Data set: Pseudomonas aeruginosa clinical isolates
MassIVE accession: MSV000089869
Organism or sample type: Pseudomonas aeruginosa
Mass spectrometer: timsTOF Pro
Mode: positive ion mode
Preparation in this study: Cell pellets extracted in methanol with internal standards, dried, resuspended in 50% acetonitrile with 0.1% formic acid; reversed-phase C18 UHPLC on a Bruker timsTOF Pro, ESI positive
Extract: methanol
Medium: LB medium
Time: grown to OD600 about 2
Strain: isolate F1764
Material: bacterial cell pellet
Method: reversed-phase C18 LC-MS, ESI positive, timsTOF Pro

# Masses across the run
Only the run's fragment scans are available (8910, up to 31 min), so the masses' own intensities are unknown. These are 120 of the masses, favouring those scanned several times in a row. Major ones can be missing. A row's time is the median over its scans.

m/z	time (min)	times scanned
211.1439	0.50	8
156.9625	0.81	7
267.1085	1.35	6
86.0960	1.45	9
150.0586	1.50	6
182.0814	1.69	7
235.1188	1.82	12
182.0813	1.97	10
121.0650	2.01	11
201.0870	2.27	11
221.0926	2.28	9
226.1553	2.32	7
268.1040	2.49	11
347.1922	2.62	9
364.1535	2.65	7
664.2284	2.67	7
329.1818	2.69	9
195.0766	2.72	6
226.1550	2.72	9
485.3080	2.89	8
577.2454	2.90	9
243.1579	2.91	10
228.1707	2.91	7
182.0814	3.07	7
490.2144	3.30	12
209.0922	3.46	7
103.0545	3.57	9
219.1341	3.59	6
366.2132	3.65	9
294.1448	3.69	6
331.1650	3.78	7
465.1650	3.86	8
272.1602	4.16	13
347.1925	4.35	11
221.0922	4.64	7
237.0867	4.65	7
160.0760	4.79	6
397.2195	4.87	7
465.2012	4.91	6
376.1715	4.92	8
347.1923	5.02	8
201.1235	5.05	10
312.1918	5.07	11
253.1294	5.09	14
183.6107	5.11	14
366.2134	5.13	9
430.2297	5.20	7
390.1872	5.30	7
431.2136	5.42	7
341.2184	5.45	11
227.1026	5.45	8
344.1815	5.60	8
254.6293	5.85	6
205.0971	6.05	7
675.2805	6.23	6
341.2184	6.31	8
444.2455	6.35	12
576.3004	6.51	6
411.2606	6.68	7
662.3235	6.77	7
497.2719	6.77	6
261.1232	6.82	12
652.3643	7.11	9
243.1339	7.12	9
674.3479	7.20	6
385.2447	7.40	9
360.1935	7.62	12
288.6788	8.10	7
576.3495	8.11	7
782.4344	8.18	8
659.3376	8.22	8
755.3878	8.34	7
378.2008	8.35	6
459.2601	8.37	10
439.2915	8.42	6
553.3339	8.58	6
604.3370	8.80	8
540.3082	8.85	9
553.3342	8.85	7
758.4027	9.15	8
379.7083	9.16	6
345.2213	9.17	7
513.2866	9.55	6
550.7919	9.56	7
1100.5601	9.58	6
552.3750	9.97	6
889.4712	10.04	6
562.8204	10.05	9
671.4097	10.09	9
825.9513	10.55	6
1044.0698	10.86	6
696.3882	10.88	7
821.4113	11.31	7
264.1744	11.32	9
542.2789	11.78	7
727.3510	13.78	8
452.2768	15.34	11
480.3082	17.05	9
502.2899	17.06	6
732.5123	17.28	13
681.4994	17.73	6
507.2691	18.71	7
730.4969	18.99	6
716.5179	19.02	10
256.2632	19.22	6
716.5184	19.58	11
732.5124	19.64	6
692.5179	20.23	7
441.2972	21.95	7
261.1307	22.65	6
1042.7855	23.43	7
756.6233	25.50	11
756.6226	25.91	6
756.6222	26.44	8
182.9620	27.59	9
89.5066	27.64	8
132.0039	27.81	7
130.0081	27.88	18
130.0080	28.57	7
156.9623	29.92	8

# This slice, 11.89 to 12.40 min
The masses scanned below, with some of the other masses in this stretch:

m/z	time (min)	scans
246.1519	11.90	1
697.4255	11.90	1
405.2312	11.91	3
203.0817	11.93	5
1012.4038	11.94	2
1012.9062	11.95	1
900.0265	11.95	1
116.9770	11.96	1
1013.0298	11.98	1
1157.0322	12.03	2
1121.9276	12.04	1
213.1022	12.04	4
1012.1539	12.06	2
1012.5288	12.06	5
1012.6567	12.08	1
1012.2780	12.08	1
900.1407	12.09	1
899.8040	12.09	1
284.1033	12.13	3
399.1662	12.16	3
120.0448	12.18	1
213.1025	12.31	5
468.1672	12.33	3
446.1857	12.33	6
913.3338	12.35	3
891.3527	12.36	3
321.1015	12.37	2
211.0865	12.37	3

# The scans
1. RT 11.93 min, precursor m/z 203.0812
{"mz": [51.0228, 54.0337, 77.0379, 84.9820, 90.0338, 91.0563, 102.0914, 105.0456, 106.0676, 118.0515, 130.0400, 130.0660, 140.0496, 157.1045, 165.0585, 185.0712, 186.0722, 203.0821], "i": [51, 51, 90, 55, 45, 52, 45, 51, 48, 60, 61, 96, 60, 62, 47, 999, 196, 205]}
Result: Tentatively Vasicinone, O=c1c2ccccc2nc2n1CCC2O (C11H10N2O2, [M+H]+). Likely class: Diazanaphthalenes.
Fragment ions:
- m/z 203.0821 C11H11N2O2+ (precursor)
- m/z 185.0712 C11H9N2O+
- m/z 140.0496 C10H6N+
- m/z 130.0660 C9H8N+
- m/z 105.0456 C6H5N2+
- m/z 90.0338 C6H4N+
- m/z 77.0379 C6H5+
- m/z 54.0337 C3H4N+
- m/z 51.0228 C4H3+
Candidates for C11H10N2O2 [M+H]+, with the chance of each:
- Vasicinone, O=c1c2ccccc2nc2n1CCC2O: 0.63
- something else: 0.37

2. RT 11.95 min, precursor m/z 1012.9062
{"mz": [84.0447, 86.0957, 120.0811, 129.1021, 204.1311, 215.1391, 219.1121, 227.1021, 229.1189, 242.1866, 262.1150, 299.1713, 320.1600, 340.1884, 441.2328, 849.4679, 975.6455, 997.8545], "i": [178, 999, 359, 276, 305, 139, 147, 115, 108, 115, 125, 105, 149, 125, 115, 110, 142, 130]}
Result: Low-mass fragments fit 120.0811 C8H10N+, 86.0957 C5H12N+, 84.0447 C4H6NO+. Commonly read as 120.0811 (phenylalanine immonium), 86.0957 (leucine or isoleucine immonium), 84.0447 (glutamate or glutamine fragment), though other structures fit.

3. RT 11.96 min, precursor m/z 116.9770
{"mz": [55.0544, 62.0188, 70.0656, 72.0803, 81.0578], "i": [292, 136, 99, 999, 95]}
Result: Tentative composition C2H6KOS+. Another ion of the same compound would help confirm this. Much of the strong signal is not assigned to this ion.

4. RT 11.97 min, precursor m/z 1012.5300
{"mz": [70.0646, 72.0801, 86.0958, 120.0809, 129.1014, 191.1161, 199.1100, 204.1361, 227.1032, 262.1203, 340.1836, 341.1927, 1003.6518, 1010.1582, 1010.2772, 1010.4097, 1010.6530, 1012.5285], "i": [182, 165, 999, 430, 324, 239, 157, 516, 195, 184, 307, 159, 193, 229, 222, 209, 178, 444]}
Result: Low-mass fragments fit 120.0809 C8H10N+, 86.0958 C5H12N+, 72.0801 C4H10N+, 70.0646 C4H8N+. Commonly read as 120.0809 (phenylalanine immonium), 86.0958 (leucine or isoleucine immonium), 70.0646 (proline immonium), though other structures fit.

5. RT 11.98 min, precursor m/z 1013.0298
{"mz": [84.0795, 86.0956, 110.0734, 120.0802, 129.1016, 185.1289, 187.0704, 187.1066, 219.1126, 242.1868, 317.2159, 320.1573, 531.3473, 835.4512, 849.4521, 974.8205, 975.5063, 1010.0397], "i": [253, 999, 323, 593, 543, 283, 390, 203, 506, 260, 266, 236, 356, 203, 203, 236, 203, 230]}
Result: Low-mass fragments fit 120.0802 C8H10N+, 86.0956 C5H12N+. Commonly read as 120.0802 (phenylalanine immonium), 86.0956 (leucine or isoleucine immonium), though other structures fit.

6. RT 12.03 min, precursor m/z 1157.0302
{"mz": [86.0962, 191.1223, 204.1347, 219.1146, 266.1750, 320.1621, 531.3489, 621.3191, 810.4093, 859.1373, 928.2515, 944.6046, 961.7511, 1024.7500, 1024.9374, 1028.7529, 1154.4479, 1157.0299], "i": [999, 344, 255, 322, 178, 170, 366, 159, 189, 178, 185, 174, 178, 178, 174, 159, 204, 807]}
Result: Low-mass fragments fit 86.0962 C5H12N+. Commonly read as 86.0962 (leucine or isoleucine immonium), though other structures fit.

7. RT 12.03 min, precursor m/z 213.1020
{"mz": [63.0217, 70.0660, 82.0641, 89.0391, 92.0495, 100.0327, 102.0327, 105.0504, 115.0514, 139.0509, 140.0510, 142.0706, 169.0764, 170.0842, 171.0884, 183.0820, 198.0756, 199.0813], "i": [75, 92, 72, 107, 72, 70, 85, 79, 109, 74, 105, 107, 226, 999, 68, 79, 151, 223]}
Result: Tentatively Harmine, COc1ccc2c(c1)[nH]c1c(C)nccc12 (C13H12N2O, [M+H]+).
Fragment ions:
- m/z 170.0842 C11H10N2+•
- m/z 169.0764 C11H9N2+
- m/z 92.0495 C6H6N+
- m/z 89.0391 C7H5+
- m/z 70.0660 C4H8N+
Candidates for C13H12N2O [M+H]+, with the chance of each:
- Harmine, COc1ccc2c(c1)[nH]c1c(C)nccc12: 0.57
- 6-Methoxyharman, COc1ccc2[nH]c3c(C)nccc3c2c1: 0.09
- something else: 0.34

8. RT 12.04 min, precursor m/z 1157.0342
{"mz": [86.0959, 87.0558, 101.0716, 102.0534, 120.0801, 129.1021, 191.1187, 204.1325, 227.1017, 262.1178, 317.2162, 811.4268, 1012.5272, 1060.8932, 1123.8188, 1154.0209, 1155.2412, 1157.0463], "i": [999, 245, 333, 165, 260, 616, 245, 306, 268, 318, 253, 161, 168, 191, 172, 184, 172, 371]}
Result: Low-mass fragments fit 120.0801 C8H10N+, 101.0716 C4H9N2O+, 87.0558 C3H7N2O+, 86.0959 C5H12N+. Commonly read as 120.0801 (phenylalanine immonium), 86.0959 (leucine or isoleucine immonium), though other structures fit.

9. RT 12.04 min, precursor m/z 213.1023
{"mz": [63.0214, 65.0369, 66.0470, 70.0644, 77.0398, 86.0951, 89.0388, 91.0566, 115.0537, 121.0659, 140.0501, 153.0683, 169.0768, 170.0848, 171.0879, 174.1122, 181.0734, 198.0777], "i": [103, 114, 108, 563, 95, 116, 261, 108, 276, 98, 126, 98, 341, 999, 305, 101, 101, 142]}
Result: Ion C13H13N2O+, likely [M+H]+ of C13H12N2O; structure open.
Fragment ions:
- m/z 198.0777 C12H10N2O+•
- m/z 170.0848 C11H10N2+•
- m/z 169.0768 C11H9N2+
- m/z 140.0501 C10H6N+
- m/z 115.0537 C9H7+
- m/z 89.0388 C7H5+
- m/z 70.0644 C4H8N+
Candidates for C13H12N2O [M+H]+, with the chance of each:
- Harmine, COc1ccc2c(c1)[nH]c1c(C)nccc12: 0.25
- 6-Methoxyharman, COc1ccc2[nH]c3c(C)nccc3c2c1: 0.14
- something else: 0.61

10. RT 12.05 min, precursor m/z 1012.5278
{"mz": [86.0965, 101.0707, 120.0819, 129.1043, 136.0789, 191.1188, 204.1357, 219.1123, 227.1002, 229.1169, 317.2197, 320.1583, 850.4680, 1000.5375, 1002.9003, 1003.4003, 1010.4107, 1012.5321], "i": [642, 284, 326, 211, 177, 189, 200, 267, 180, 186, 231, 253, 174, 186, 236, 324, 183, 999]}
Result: Low-mass fragments fit 101.0707 C4H9N2O+, 86.0965 C5H12N+. Commonly read as 86.0965 (leucine or isoleucine immonium), though other structures fit.

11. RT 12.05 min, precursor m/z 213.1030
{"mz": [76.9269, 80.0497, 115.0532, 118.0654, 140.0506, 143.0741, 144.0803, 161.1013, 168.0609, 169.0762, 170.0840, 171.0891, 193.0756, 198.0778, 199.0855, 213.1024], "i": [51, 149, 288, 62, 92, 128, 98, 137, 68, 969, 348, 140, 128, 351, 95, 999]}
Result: C13H12N2O, [M+H]+: Harmine or an isomer (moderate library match). COc1ccc2c(c1)[nH]c1c(C)nccc12. Compound class: Alkaloids and derivatives > Harmala alkaloids.
Fragment ions:
- m/z 213.1024 C13H13N2O+ (precursor)
- m/z 199.0855 C12H11N2O+
- m/z 198.0778 C12H10N2O+•
- m/z 170.0840 C11H10N2+•
- m/z 169.0762 C11H9N2+
- m/z 144.0803 C10H10N+
- m/z 118.0654 C8H8N+

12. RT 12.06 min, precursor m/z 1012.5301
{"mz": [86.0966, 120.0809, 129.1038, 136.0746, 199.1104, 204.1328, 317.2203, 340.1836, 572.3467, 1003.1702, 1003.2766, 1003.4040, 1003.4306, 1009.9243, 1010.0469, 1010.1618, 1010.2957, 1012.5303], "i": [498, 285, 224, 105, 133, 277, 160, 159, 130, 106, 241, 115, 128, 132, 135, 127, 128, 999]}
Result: Tentative composition C56H70N9O9+.
Fragment ions:
- m/z 1012.5303 C56H70N9O9+ (precursor)
- m/z 199.1104 C12H13N3+•
- m/z 136.0746 C6H8N4+•
- m/z 120.0809 C8H10N+
- m/z 86.0966 C5H12N+

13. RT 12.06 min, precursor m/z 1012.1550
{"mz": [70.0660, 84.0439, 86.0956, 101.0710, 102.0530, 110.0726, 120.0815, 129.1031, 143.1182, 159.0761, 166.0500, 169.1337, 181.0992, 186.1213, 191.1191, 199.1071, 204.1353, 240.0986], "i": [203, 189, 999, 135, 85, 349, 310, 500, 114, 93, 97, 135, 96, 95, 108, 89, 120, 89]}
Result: Low-mass fragments fit 159.0761 C6H11N2O3+, 143.1182 C7H15N2O+, 129.1031 C6H13N2O+, 120.0815 C8H10N+, 101.0710 C4H9N2O+, 86.0956 C5H12N+, 84.0439 C4H6NO+, 70.0660 C4H8N+. Commonly read as 120.0815 (phenylalanine immonium), 86.0956 (leucine or isoleucine immonium), 84.0439 (glutamate or glutamine fragment), though other structures fit.

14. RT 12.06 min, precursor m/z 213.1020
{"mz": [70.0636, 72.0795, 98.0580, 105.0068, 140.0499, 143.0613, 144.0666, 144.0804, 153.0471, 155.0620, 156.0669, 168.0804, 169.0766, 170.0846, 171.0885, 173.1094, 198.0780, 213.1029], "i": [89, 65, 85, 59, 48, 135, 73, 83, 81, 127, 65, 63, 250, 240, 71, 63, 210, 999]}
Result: Ion C13H13N2O+, likely [M+H]+ of C13H12N2O; structure open.
Fragment ions:
- m/z 213.1029 C13H13N2O+ (precursor)
- m/z 198.0780 C12H10N2O+•
- m/z 170.0846 C11H10N2+•
- m/z 169.0766 C11H9N2+
- m/z 168.0804 C12H10N+
- m/z 144.0804 C10H10N+
- m/z 143.0613 C9H7N2+
- m/z 140.0499 C10H6N+
Candidates for C13H12N2O [M+H]+, with the chance of each:
- Harmine, COc1ccc2c(c1)[nH]c1c(C)nccc12: 0.43
- 6-Methoxyharman, COc1ccc2[nH]c3c(C)nccc3c2c1: 0.11
- 7-methoxy-1-methyl-2H-pyrido[3,4-b]indole, COc1ccc2c3cc[nH]c(C)c-3nc2c1: 0.03
- something else: 0.43

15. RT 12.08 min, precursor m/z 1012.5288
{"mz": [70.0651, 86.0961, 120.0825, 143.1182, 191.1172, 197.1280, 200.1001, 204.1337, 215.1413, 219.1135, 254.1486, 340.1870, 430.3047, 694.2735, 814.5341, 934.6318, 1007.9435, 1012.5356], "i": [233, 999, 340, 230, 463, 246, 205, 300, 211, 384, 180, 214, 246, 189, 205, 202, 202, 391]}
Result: Low-mass fragments fit 143.1182 C7H15N2O+, 86.0961 C5H12N+, 70.0651 C4H8N+. Commonly read as 86.0961 (leucine or isoleucine immonium), 70.0651 (proline immonium), though other structures fit.

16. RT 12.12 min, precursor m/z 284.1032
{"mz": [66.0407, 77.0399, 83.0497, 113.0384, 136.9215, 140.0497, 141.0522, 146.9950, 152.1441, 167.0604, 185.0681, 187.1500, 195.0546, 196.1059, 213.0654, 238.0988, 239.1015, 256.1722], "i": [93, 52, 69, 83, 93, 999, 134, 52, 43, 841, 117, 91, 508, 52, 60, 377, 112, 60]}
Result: Tentatively 2-(9H-pyrido[3,4-b]indole-3-carbonylamino)propanoic acid, CC(NC(=O)c1cc2c(cn1)[nH]c1ccccc12)C(=O)O (C15H13N3O3, [M+H]+).
Fragment ions:
- m/z 238.0988 C14H12N3O+
- m/z 213.0654 C12H9N2O2+
- m/z 195.0546 C12H7N2O+
- m/z 167.0604 C11H7N2+
- m/z 140.0497 C10H6N+
- m/z 113.0384 C9H5+
- m/z 83.0497 C5H7O+
Candidates for C15H13N3O3 [M+H]+, with the chance of each:
- 2-(9H-pyrido[3,4-b]indole-3-carbonylamino)propanoic acid, CC(NC(=O)c1cc2c(cn1)[nH]c1ccccc12)C(=O)O: 0.62
- CC(NC(=O)c1nccc2c1[nH]c1ccccc12)C(=O)O (in silico): 0.05
- something else: 0.33

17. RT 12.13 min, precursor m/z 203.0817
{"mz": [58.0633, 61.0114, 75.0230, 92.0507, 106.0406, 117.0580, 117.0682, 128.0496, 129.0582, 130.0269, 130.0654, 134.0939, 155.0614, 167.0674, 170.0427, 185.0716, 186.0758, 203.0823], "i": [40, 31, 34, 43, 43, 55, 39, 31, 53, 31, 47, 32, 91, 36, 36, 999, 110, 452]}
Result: Tentatively Vasicinone, O=c1c2ccccc2nc2n1CCC2O (C11H10N2O2, [M+H]+). Likely class: Diazanaphthalenes.
Fragment ions:
- m/z 203.0823 C11H11N2O2+ (precursor)
- m/z 185.0716 C11H9N2O+
- m/z 155.0614 C10H7N2+
- m/z 130.0654 C9H8N+
Candidates for C11H10N2O2 [M+H]+, with the chance of each:
- Vasicinone, O=c1c2ccccc2nc2n1CCC2O: 0.63
- something else: 0.37

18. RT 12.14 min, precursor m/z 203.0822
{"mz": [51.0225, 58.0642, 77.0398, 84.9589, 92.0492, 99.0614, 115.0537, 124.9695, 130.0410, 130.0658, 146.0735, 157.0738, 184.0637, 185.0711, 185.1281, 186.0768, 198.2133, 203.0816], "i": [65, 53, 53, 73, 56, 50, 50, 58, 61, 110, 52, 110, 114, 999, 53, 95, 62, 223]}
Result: Level 3: C11H10N2O2 | [M+H]+ | Vasicinone or isomer | O=c1c2ccccc2nc2n1CCC2O. Class: Diazanaphthalenes.
Fragment ions:
- m/z 203.0816 C11H11N2O2+ (precursor)
- m/z 185.0711 C11H9N2O+
- m/z 184.0637 C11H8N2O+•
- m/z 130.0658 C9H8N+
- m/z 115.0537 C9H7+
- m/z 92.0492 C6H6N+

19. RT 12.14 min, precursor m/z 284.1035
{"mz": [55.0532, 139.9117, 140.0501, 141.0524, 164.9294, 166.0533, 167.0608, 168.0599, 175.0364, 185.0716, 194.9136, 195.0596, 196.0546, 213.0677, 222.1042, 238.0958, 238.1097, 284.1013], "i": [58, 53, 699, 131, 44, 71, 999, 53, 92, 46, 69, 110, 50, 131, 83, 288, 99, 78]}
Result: Ion C15H14N3O3+, likely [M+H]+ of C15H13N3O3; structure open. A better scan would help confirm this.
Fragment ions:
- m/z 284.1013 C15H14N3O3+ (precursor)
- m/z 185.0716 C11H9N2O+
- m/z 167.0608 C11H7N2+
- m/z 140.0501 C10H6N+
Candidates for C15H13N3O3 [M+H]+, with the chance of each:
- 2-(9H-pyrido[3,4-b]indole-3-carbonylamino)propanoic acid, CC(NC(=O)c1cc2c(cn1)[nH]c1ccccc12)C(=O)O: 0.43
- something else: 0.57

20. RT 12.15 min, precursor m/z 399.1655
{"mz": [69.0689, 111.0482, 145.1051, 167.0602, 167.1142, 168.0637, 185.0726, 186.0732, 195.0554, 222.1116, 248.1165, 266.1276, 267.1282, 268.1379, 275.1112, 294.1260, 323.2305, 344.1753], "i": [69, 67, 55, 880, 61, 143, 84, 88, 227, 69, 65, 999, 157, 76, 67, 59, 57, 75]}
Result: Ion C20H23N4O5+, likely [M+H]+ of C20H22N4O5; structure open.
Fragment ions:
- m/z 266.1276 C16H16N3O+
- m/z 222.1116 C12H16NO3+
- m/z 195.0554 C12H7N2O+
- m/z 167.1142 C4H15N4O3+
- m/z 167.0602 C11H7N2+
Candidates for C20H22N4O5 [M+H]+, with the chance of each:
- CC(C)C(NC(=O)c1cc2c(cn1)[nH]c1ccccc12)C(=O)NC(CO)C(=O)O (in silico): 0.21
- something else: 0.79

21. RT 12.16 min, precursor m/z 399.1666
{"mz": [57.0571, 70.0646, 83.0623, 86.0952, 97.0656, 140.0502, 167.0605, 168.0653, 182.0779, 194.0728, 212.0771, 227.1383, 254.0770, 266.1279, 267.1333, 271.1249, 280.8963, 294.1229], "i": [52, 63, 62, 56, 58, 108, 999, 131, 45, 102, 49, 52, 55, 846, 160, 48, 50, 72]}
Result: Ion C20H23N4O5+, likely [M+H]+ of C20H22N4O5; structure open.
Fragment ions:
- m/z 294.1229 C17H16N3O2+
- m/z 266.1279 C16H16N3O+
- m/z 254.0770 C10H12N3O5+
- m/z 194.0728 C14H10O+•
- m/z 182.0779 C4H12N3O5+
- m/z 167.0605 C11H7N2+
- m/z 140.0502 C10H6N+
- m/z 97.0656 C6H9O+
- m/z 70.0646 C4H8N+
Candidates for C20H22N4O5 [M+H]+, with the chance of each:
- CC(C)C(NC(=O)c1cc2c(cn1)[nH]c1ccccc12)C(=O)NC(CO)C(=O)O (in silico): 0.21
- something else: 0.79

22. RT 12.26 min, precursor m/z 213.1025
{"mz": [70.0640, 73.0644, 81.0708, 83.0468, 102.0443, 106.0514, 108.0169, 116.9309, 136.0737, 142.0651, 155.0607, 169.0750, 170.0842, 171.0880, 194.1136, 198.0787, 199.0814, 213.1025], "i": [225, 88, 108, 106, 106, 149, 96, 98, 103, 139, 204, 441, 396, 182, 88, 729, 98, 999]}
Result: Ion C13H13N2O+, likely [M+H]+ of C13H12N2O; structure open.

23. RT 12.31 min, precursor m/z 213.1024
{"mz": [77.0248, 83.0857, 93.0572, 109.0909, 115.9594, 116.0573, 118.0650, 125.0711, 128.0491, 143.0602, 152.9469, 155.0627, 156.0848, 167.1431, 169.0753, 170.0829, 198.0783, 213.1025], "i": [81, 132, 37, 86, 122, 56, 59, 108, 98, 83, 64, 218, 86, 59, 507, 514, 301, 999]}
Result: The ion is C13H13N2O+. A better scan would help confirm this.

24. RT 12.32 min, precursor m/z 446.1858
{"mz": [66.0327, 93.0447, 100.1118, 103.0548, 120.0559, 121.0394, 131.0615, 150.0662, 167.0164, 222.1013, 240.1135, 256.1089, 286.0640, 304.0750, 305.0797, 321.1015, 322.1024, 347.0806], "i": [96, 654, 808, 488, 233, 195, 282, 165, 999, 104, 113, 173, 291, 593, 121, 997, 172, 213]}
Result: Ion C21H28N5O4S+, likely [M+H]+ of C21H27N5O4S; structure open. Likely class: Benzene and substituted derivatives.
Fragment ions:
- m/z 347.0806 C15H15N4O4S+
- m/z 321.1015 C14H17N4O3S+
- m/z 304.0750 C14H14N3O3S+
- m/z 286.0640 C14H12N3O2S+
- m/z 167.0164 C8H7O2S+
- m/z 150.0662 C7H8N3O+
- m/z 121.0394 C6H5N2O+
- m/z 120.0559 C6H6N3+
- m/z 103.0548 C8H7+
- m/z 100.1118 C6H14N+
- m/z 93.0447 C5H5N2+

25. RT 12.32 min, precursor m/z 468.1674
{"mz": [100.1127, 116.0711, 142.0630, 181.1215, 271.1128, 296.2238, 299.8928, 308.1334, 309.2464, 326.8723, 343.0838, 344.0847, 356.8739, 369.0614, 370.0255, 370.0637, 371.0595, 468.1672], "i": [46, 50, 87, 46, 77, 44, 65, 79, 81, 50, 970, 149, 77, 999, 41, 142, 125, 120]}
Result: Appears at about the same time as scan 24, and together they fit one molecule, C21H27N5O4S, as [M+H]+ there and [M+Na]+ here. So this ion is probably C21H27N5NaO4S+.
Fragment ions:
- m/z 468.1672 C21H27N5NaO4S+ (precursor)
- m/z 369.0614 C15H14N4NaO4S+
- m/z 343.0838 C14H16N4NaO3S+
- m/z 181.1215 C11H17O2+
- m/z 142.0630 C8H9NNa+
- m/z 116.0711 C5H10NO2+
- m/z 100.1127 C6H14N+

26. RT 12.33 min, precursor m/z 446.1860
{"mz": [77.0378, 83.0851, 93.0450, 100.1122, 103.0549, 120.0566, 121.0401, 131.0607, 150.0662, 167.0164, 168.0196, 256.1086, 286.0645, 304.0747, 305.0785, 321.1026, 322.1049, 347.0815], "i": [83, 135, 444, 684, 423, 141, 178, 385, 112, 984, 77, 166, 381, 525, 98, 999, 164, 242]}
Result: Ion C21H28N5O4S+, likely [M+H]+ of C21H27N5O4S; structure open. Likely class: Benzene and substituted derivatives.
Fragment ions:
- m/z 347.0815 C15H15N4O4S+
- m/z 321.1026 C14H17N4O3S+
- m/z 304.0747 C14H14N3O3S+
- m/z 286.0645 C14H12N3O2S+
- m/z 167.0164 C8H7O2S+
- m/z 150.0662 C7H8N3O+
- m/z 131.0607 C8H7N2+
- m/z 121.0401 C6H5N2O+
- m/z 103.0549 C8H7+
- m/z 100.1122 C6H14N+
- m/z 93.0450 C5H5N2+
- m/z 83.0851 C6H11+
- m/z 77.0378 C6H5+

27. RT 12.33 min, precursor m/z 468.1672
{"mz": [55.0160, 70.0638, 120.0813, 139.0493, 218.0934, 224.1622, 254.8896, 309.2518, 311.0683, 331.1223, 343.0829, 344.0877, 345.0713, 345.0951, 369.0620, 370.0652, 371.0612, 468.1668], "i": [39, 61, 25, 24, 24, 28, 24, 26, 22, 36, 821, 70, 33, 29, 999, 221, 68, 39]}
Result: Elutes with scan 24, and the two masses fit one molecule, C21H27N5O4S, as [M+H]+ there and [M+Na]+ here. That would make the ion C21H27N5NaO4S+.
Fragment ions:
- m/z 468.1668 C21H27N5NaO4S+ (precursor)
- m/z 369.0620 C15H14N4NaO4S+
- m/z 343.0829 C14H16N4NaO3S+

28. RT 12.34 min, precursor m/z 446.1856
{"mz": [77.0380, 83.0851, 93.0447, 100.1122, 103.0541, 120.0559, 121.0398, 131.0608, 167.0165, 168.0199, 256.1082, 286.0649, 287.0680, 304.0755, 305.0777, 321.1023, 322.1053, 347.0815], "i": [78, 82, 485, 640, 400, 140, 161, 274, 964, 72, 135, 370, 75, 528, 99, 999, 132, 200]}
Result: Ion C21H28N5O4S+, likely [M+H]+ of C21H27N5O4S; structure open. Likely class: Benzene and substituted derivatives.
Fragment ions:
- m/z 347.0815 C15H15N4O4S+
- m/z 321.1023 C14H17N4O3S+
- m/z 304.0755 C14H14N3O3S+
- m/z 286.0649 C14H12N3O2S+
- m/z 167.0165 C8H7O2S+
- m/z 131.0608 C8H7N2+
- m/z 121.0398 C6H5N2O+
- m/z 120.0559 C6H6N3+
- m/z 103.0541 C8H7+
- m/z 100.1122 C6H14N+
- m/z 93.0447 C5H5N2+
- m/z 83.0851 C6H11+
- m/z 77.0380 C6H5+

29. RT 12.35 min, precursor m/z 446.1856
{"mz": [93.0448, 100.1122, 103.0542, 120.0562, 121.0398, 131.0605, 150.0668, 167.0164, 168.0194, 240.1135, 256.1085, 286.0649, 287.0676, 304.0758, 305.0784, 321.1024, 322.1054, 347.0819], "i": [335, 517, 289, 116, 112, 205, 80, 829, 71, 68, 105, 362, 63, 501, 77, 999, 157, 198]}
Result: Ion C21H28N5O4S+, likely [M+H]+ of C21H27N5O4S; structure open. Likely class: Benzene and substituted derivatives.
Fragment ions:
- m/z 347.0819 C15H15N4O4S+
- m/z 321.1024 C14H17N4O3S+
- m/z 304.0758 C14H14N3O3S+
- m/z 286.0649 C14H12N3O2S+
- m/z 167.0164 C8H7O2S+
- m/z 150.0668 C7H8N3O+
- m/z 131.0605 C8H7N2+
- m/z 121.0398 C6H5N2O+
- m/z 120.0562 C6H6N3+
- m/z 103.0542 C8H7+
- m/z 100.1122 C6H14N+
- m/z 93.0448 C5H5N2+

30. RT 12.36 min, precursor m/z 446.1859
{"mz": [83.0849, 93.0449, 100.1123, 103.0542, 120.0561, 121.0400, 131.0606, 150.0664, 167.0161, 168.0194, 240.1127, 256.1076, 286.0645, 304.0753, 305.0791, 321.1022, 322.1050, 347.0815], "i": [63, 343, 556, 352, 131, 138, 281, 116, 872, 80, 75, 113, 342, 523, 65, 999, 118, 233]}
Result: Ion C21H28N5O4S+, likely [M+H]+ of C21H27N5O4S; structure open. Likely class: Benzene and substituted derivatives.
Fragment ions:
- m/z 347.0815 C15H15N4O4S+
- m/z 321.1022 C14H17N4O3S+
- m/z 304.0753 C14H14N3O3S+
- m/z 286.0645 C14H12N3O2S+
- m/z 167.0161 C8H7O2S+
- m/z 150.0664 C7H8N3O+
- m/z 131.0606 C8H7N2+
- m/z 121.0400 C6H5N2O+
- m/z 120.0561 C6H6N3+
- m/z 103.0542 C8H7+
- m/z 100.1123 C6H14N+
- m/z 93.0449 C5H5N2+
- m/z 83.0849 C6H11+

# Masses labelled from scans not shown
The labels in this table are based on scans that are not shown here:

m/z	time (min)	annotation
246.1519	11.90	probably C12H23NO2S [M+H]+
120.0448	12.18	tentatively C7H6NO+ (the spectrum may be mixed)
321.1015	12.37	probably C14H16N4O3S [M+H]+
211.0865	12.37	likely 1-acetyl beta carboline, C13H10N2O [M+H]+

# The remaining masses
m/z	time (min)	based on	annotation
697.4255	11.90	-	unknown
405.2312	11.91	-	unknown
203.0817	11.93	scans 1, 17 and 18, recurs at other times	tentatively Vasicinone, C11H10N2O2 [M+H]+ (perhaps background, or a peak's tail)
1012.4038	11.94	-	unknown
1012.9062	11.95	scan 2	unknown
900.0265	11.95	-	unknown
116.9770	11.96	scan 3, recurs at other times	tentatively C2H6KOS+ (the spectrum may be mixed) (perhaps background, or a peak's tail)
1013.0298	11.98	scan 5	unknown
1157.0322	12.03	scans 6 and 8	unknown
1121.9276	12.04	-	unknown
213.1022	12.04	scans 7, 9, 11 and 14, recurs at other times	tentatively Harmine, C13H12N2O [M+H]+ (perhaps background, or a peak's tail)
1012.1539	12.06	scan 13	unknown
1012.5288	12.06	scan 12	tentatively C56H70N9O9+
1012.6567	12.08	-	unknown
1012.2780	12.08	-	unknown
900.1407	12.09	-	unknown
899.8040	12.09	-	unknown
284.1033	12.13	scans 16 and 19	tentatively 2-(9H-pyrido[3,4-b]indole-3-carbonylamino)propanoic acid, C15H13N3O3 [M+H]+
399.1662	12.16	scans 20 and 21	probably C20H22N4O5 [M+H]+
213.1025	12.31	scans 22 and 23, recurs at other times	probably C13H12N2O [M+H]+ (perhaps background, or a peak's tail)
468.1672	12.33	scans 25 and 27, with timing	probably [M+Na]+ of the molecule that gives 446.1857 (C21H27N5O4S)
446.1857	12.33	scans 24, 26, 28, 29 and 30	probably C21H27N5O4S [M+H]+
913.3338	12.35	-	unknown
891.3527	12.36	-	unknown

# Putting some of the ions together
- At 12.33 min, 2 masses probably come from one molecule, C21H27N5O4S: 446.1857 [M+H]+ and 468.1672 [M+Na]+.